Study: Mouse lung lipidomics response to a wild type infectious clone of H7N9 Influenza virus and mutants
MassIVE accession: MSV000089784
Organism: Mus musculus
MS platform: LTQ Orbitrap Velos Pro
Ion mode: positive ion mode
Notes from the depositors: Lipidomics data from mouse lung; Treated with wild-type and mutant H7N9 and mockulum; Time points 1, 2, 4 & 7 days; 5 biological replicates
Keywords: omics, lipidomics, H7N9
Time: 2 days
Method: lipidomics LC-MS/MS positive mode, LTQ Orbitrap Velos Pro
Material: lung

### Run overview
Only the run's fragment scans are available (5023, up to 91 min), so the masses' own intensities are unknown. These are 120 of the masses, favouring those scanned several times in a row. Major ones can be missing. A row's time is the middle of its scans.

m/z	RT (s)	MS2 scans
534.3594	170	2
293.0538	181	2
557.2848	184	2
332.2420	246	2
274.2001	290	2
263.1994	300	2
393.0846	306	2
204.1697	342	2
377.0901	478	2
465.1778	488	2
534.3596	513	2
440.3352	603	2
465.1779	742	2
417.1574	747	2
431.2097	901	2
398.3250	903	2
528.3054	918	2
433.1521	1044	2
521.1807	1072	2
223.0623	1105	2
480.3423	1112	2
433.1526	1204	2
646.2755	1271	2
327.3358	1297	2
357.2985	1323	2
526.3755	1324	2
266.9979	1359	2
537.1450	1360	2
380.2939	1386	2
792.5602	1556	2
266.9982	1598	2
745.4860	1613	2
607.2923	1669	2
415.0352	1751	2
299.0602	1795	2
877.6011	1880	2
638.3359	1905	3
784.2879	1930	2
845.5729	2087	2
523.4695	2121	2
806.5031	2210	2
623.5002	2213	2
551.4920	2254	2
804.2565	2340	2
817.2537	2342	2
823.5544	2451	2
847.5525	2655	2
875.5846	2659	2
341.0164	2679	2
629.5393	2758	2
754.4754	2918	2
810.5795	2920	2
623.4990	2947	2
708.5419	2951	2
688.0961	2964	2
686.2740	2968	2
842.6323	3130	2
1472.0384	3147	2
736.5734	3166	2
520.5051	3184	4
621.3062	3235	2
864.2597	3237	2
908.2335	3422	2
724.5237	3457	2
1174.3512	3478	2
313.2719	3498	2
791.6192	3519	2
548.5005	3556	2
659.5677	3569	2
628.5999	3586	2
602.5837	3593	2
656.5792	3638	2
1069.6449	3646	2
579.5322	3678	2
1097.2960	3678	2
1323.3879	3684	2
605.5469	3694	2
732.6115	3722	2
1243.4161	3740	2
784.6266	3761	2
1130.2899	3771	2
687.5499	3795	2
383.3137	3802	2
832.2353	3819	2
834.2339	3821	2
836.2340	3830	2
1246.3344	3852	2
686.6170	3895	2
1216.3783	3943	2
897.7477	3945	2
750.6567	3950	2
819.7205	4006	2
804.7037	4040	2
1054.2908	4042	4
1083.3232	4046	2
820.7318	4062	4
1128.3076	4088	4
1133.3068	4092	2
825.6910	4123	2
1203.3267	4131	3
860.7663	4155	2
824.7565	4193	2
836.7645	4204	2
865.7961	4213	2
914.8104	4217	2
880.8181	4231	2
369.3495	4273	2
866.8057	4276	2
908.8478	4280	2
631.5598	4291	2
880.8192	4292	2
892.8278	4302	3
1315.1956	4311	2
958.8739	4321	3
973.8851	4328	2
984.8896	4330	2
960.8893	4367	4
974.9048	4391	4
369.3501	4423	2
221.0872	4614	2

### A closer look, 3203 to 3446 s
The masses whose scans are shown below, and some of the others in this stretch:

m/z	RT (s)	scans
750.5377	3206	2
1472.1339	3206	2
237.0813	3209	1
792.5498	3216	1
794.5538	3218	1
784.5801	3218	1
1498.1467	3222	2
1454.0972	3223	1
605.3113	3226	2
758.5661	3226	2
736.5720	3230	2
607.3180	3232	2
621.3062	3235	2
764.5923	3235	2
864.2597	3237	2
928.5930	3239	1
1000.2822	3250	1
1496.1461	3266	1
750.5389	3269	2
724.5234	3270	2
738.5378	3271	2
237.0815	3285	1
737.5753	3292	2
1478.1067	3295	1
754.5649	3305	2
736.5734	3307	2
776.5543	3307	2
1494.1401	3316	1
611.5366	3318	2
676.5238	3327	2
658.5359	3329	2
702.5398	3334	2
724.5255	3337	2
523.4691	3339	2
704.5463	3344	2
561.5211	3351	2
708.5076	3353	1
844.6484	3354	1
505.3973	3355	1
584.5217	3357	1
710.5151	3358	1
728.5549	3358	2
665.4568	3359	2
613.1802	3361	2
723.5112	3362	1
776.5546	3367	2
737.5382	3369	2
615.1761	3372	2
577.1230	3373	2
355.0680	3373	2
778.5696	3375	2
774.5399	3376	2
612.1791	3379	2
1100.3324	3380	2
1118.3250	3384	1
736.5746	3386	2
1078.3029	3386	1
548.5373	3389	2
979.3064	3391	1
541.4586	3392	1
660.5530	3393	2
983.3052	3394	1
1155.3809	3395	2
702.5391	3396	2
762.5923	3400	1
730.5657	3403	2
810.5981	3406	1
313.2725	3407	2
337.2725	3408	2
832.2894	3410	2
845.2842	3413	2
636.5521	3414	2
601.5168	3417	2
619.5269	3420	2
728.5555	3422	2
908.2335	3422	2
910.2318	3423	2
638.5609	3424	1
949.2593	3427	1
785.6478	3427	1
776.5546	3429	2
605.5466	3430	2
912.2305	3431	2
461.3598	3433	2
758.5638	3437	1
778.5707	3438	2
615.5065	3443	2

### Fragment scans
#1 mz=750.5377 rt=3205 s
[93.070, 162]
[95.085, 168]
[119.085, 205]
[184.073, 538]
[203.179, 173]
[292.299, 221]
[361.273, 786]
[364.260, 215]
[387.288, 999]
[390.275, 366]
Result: Ion formula C43H77NO7P+; adduct and structure open. Likely class: Glycerophospholipids.
Assigned peaks: 390.275: C20H41NO4P+; 387.288: C25H39O3+; 364.260: C18H39NO4P+; 361.273: C23H37O3+; 292.299: C20H38N+; 203.179: C15H23+; 184.073: C5H15NO4P+; 119.085: C9H11+; 95.085: C7H11+; 93.070: C7H9+

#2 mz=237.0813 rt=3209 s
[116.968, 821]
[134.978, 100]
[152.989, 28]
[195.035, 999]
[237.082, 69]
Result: Reads as inorganic or metal-containing ion.

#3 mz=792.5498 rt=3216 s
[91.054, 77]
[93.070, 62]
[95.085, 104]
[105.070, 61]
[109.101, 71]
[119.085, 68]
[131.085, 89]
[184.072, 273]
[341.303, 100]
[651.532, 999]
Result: Ion formula C45H79NO8P+; adduct and structure open. Likely class: Glycerophospholipids.
Assigned peaks: 651.532: C43H71O4+ loss of C2H8NO4P; 341.303: C21H41O3+; 184.072: C5H15NO4P+; 131.085: C10H11+; 119.085: C9H11+; 109.101: C8H13+; 105.070: C8H9+; 95.085: C7H11+; 93.070: C7H9+; 91.054: C7H7+

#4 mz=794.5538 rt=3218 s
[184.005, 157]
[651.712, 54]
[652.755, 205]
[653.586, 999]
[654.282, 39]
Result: Best ion formula, uncertain: C45H79NO8P+. The selected precursor is its M+2 isotope peak.

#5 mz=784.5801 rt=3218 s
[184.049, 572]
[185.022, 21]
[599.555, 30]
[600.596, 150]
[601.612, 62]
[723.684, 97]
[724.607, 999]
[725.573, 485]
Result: Best ion formula, uncertain: C44H83NO8P+.

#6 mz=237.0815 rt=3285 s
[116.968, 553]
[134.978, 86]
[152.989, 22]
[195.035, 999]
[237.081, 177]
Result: Reads as inorganic or metal-containing ion.

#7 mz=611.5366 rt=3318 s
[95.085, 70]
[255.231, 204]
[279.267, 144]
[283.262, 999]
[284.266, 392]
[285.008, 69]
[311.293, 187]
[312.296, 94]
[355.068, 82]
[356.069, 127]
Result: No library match. Formula: undetermined. By mass alone: 95.085 C7H11+.

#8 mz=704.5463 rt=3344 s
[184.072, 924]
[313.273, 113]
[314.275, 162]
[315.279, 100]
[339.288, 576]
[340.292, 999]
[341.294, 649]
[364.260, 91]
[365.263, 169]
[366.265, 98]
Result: Best ion formula, uncertain: C39H77NO7P+. The selected precursor is its M+2 isotope peak.

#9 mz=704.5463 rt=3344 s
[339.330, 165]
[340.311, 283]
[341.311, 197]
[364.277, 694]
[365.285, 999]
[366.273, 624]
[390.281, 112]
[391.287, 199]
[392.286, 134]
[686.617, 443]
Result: Best ion formula, uncertain: C39H77NO7P+. The selected precursor is its M+2 isotope peak.

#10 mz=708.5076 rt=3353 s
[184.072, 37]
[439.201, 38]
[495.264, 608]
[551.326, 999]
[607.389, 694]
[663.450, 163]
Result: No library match. Ranked ion formulas (unconfirmed): C44H71NO4P+, score 0.13. Mass differences fit C2H7N to 663.450.

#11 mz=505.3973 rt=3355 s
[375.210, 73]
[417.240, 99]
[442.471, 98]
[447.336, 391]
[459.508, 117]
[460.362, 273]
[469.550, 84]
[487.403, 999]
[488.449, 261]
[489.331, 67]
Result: Best ion formula, uncertain: C30H53N2O4+. This scan alone may not settle the call.

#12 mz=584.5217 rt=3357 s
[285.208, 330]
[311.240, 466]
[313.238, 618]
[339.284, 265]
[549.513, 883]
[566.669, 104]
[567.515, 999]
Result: Best ion formula, uncertain: C35H70NO5+.

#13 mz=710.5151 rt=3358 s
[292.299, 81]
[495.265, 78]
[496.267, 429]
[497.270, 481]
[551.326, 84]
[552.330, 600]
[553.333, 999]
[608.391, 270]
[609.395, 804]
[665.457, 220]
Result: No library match. Ranked ion formulas (unconfirmed): C40H72NO9+, score 0.55. The first would be C40H71NO9 as [M+H]+. If C40H72NO9+: assigned ions: 665.457 C38H65O9+, 609.395 C34H57O9+, 553.333 C30H49O9+, 292.299 C20H38N+. Mass differences fit C2H7N to 665.457.

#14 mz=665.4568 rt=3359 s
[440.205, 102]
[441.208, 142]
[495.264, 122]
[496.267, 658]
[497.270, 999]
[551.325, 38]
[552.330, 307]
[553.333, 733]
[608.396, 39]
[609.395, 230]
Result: Best ion formula, uncertain: C42H64O4P+. The selected precursor is its M+2 isotope peak.

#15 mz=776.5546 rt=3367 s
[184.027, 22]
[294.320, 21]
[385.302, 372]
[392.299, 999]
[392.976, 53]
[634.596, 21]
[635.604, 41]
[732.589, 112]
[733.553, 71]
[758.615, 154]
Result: Ion formula C45H79NO7P+; adduct and structure open. This scan alone may not settle the call.

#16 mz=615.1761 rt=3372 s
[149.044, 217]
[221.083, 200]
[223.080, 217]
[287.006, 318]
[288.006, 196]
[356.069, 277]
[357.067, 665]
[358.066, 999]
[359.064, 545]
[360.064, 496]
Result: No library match. Ranked ion formulas (unconfirmed): C27H32N2NaO13+, score 0.09.

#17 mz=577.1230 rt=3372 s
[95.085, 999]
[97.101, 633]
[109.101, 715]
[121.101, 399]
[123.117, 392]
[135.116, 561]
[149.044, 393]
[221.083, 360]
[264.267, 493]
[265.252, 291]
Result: Reads as siloxane background ion. This scan alone may not settle the call.

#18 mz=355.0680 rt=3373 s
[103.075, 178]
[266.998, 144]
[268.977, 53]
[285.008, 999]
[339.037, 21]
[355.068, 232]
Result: Reads as siloxane background ion.

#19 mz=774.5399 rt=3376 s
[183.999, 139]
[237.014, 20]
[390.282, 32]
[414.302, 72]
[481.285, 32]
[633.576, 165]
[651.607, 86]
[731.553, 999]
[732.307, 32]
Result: Best ion formula, uncertain: C43H78NNaO7P+. This ion alone may not settle the call. Some main peaks are unassigned, so the spectrum may be mixed.

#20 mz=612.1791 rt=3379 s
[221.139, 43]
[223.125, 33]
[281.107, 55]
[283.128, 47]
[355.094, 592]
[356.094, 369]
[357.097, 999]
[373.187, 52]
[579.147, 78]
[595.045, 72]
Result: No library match. Ranked ion formulas (unconfirmed): C29H30N3O12+, score 0.13.

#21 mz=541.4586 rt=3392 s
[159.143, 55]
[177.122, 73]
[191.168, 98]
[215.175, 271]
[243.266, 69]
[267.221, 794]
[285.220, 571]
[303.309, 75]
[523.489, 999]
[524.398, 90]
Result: Best ion formula, uncertain: C36H61O3+. Some main peaks are unassigned, so the spectrum may be mixed.

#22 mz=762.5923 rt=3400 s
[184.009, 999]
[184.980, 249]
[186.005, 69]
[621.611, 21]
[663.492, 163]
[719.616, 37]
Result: Best ion formula, uncertain: C42H85NO8P+. This scan alone may not settle the call.

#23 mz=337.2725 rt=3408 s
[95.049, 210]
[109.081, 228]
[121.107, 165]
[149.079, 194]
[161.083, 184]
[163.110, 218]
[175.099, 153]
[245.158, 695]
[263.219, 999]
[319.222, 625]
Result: Ion formula C21H37O3+; adduct and structure open. This scan alone may not settle the call. Some main peaks are unassigned, so the spectrum may be mixed.

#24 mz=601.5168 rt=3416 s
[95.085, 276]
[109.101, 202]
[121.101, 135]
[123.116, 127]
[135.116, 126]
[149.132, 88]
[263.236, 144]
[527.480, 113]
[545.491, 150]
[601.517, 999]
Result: Best ion formula, uncertain: C39H69O4+.
Assigned peaks: 601.517: C39H69O4+ (precursor); 545.491: C36H65O3+ loss of C3H4O; 527.480: C36H63O2+ loss of C3H6O2; 263.236: C18H31O+; 149.132: C11H17+; 135.116: C10H15+; 123.116: C9H15+; 121.101: C9H13+; 109.101: C8H13+; 95.085: C7H11+

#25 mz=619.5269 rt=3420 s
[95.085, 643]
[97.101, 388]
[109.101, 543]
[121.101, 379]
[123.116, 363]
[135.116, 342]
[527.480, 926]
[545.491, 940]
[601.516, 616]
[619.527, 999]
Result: Likely formula C39H70O5 ([M+H]+, ion C39H71O5+).
Assigned peaks: 619.527: C39H71O5+ (precursor); 601.516: C39H69O4+ loss of H2O; 545.491: C36H65O3+ loss of C3H6O2; 527.480: C36H63O2+ loss of C3H8O3; 135.116: C10H15+; 123.116: C9H15+; 121.101: C9H13+; 109.101: C8H13+; 97.101: C7H13+; 95.085: C7H11+

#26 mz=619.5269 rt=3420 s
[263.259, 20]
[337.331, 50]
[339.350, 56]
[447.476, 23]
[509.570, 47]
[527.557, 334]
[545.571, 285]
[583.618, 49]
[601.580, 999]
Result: Reads as inorganic or metal-containing ion.

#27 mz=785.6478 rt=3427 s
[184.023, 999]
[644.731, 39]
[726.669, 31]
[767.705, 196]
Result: Best ion formula, uncertain: C45H90N2O6P+.

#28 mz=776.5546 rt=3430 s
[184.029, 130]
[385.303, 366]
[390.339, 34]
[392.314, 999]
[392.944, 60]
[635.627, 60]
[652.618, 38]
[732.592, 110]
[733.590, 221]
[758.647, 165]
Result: Ion formula C45H79NO7P+; adduct and structure open. Likely class: Glycerophospholipids. This scan alone may not settle the call.
Assigned peaks: 392.314: C24H42NO3+

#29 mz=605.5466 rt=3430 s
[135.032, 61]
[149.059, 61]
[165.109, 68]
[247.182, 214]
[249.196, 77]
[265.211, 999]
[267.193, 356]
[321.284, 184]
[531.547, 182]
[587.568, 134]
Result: Ion formula C39H73O4+; adduct and structure open. This scan alone may not settle the call.

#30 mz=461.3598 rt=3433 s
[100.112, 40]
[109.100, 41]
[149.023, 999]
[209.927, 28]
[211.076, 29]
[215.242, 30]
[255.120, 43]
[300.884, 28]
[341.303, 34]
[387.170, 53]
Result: Likely formula C29H48O4 ([M+H]+, ion C29H49O4+). Likely class: Benzene and substituted derivatives.
Possible structures for C29H48O4 [M+H]+ (probability): 0.16 1-O-decyl 2-O-undecyl benzene-1,2-dicarboxylate, CCCCCCCCCCCOC(=O)c1ccccc1C(=O)OCCCCCCCCCC; 0.10 2-henicosoxycarbonylbenzoic acid, CCCCCCCCCCCCCCCCCCCCCOC(=O)c1ccccc1C(=O)O; 0.03 2-O-heptan-2-yl 1-O-tetradecyl benzene-1,2-dicarboxylate, CCCCCCCCCCCCCCOC(=O)c1ccccc1C(=O)OC(C)CCCCC; 0.71 none of these
Assigned peaks: 149.023: C8H5O3+; 109.100: C8H13+

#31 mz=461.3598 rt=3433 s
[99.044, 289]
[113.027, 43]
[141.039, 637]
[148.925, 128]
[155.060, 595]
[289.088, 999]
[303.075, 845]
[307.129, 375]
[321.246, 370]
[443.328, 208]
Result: Ion formula C29H49O4+; adduct and structure open. This scan alone may not settle the call. Some main peaks are unassigned, so the spectrum may be mixed.

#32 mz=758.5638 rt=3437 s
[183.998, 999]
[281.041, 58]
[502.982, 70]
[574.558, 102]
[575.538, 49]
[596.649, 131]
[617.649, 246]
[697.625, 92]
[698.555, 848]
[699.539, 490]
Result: Best ion formula, uncertain: C40H82NNaO8P+. This ion alone may not settle the call.

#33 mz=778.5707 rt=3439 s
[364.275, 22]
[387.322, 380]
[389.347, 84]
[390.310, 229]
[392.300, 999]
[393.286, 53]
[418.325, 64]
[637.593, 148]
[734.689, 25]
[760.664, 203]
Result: Ion formula C45H81NO7P+; adduct and structure open. This scan alone may not settle the call.

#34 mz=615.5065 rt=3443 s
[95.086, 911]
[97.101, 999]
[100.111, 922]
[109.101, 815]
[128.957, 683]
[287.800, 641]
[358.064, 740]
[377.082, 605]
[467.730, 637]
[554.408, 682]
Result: Best ion formula, uncertain: C38H67N2O4+.

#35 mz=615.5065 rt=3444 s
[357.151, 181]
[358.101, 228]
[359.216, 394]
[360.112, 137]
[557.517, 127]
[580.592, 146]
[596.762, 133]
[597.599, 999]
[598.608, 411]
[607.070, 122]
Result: Best ion formula, uncertain: C38H67N2O4+. This scan alone may not settle the call.

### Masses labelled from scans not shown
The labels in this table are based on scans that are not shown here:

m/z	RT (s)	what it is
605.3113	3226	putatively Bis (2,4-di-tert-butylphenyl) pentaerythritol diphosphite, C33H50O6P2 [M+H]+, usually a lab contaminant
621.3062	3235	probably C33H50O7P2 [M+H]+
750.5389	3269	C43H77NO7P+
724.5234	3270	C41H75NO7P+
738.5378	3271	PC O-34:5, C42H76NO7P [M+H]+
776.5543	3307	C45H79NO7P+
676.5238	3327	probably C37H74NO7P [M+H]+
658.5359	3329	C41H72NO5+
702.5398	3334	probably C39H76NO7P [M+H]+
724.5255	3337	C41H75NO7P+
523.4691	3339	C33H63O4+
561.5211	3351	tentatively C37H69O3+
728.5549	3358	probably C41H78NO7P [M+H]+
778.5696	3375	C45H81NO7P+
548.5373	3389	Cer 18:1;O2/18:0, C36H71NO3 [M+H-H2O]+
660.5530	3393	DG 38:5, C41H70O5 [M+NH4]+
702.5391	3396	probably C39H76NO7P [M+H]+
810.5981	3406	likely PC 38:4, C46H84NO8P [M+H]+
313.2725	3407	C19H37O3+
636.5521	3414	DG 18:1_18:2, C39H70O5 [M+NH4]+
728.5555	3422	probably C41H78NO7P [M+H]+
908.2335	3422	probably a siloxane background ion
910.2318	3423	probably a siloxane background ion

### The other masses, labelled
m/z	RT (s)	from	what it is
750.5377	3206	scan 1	C43H77NO7P+
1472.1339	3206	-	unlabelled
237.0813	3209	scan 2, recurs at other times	probably an inorganic or metal-containing ion (perhaps background, or a peak's tail)
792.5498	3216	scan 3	C45H79NO8P+
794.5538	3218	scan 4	perhaps an isotope peak of C45H79NO8P+
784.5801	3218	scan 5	tentatively C44H83NO8P+
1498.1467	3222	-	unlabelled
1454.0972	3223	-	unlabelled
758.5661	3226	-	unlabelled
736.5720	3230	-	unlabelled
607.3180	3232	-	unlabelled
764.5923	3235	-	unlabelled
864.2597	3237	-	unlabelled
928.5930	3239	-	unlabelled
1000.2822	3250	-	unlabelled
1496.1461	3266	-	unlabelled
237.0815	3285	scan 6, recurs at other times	probably an inorganic or metal-containing ion (perhaps background, or a peak's tail)
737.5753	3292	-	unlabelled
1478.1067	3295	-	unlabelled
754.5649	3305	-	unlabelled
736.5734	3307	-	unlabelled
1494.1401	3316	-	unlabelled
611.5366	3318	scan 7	unlabelled
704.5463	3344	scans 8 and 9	perhaps an isotope peak of C39H77NO7P+
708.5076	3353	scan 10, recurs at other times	unlabelled (perhaps background, or a peak's tail)
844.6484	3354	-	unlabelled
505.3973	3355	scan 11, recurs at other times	tentatively C30H53N2O4+ (perhaps background, or a peak's tail)
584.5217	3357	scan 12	tentatively C35H70NO5+
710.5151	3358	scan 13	unlabelled
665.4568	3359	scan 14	perhaps an isotope peak of C42H64O4P+
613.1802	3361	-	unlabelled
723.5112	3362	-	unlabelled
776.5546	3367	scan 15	probably C45H79NO7P+
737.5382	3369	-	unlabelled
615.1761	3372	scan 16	unlabelled
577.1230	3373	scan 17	probably a siloxane background ion
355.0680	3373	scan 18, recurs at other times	probably a siloxane background ion (perhaps background, or a peak's tail)
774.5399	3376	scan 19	tentatively C43H78NNaO7P+ (the spectrum may be mixed)
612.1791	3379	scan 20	unlabelled
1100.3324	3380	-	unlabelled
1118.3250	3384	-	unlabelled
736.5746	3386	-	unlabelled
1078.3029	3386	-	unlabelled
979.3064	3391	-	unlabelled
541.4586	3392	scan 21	tentatively C36H61O3+ (the spectrum may be mixed)
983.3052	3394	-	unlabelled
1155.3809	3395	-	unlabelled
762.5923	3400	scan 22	tentatively C42H85NO8P+
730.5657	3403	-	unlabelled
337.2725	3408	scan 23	probably C21H37O3+ (the spectrum may be mixed)
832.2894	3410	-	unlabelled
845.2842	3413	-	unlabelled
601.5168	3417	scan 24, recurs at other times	tentatively C39H69O4+ (perhaps background, or a peak's tail)
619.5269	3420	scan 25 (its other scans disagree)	probably C39H70O5 [M+H]+
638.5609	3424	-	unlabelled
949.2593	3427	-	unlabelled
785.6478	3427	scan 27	tentatively C45H90N2O6P+
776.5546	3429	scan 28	probably C45H79NO7P+
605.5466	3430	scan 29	probably C39H73O4+
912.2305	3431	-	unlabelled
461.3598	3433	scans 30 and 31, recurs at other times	probably C29H48O4 [M+H]+ (perhaps background, or a peak's tail)
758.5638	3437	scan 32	tentatively C40H82NNaO8P+
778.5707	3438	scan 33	probably C45H81NO7P+
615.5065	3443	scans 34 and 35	tentatively C38H67N2O4+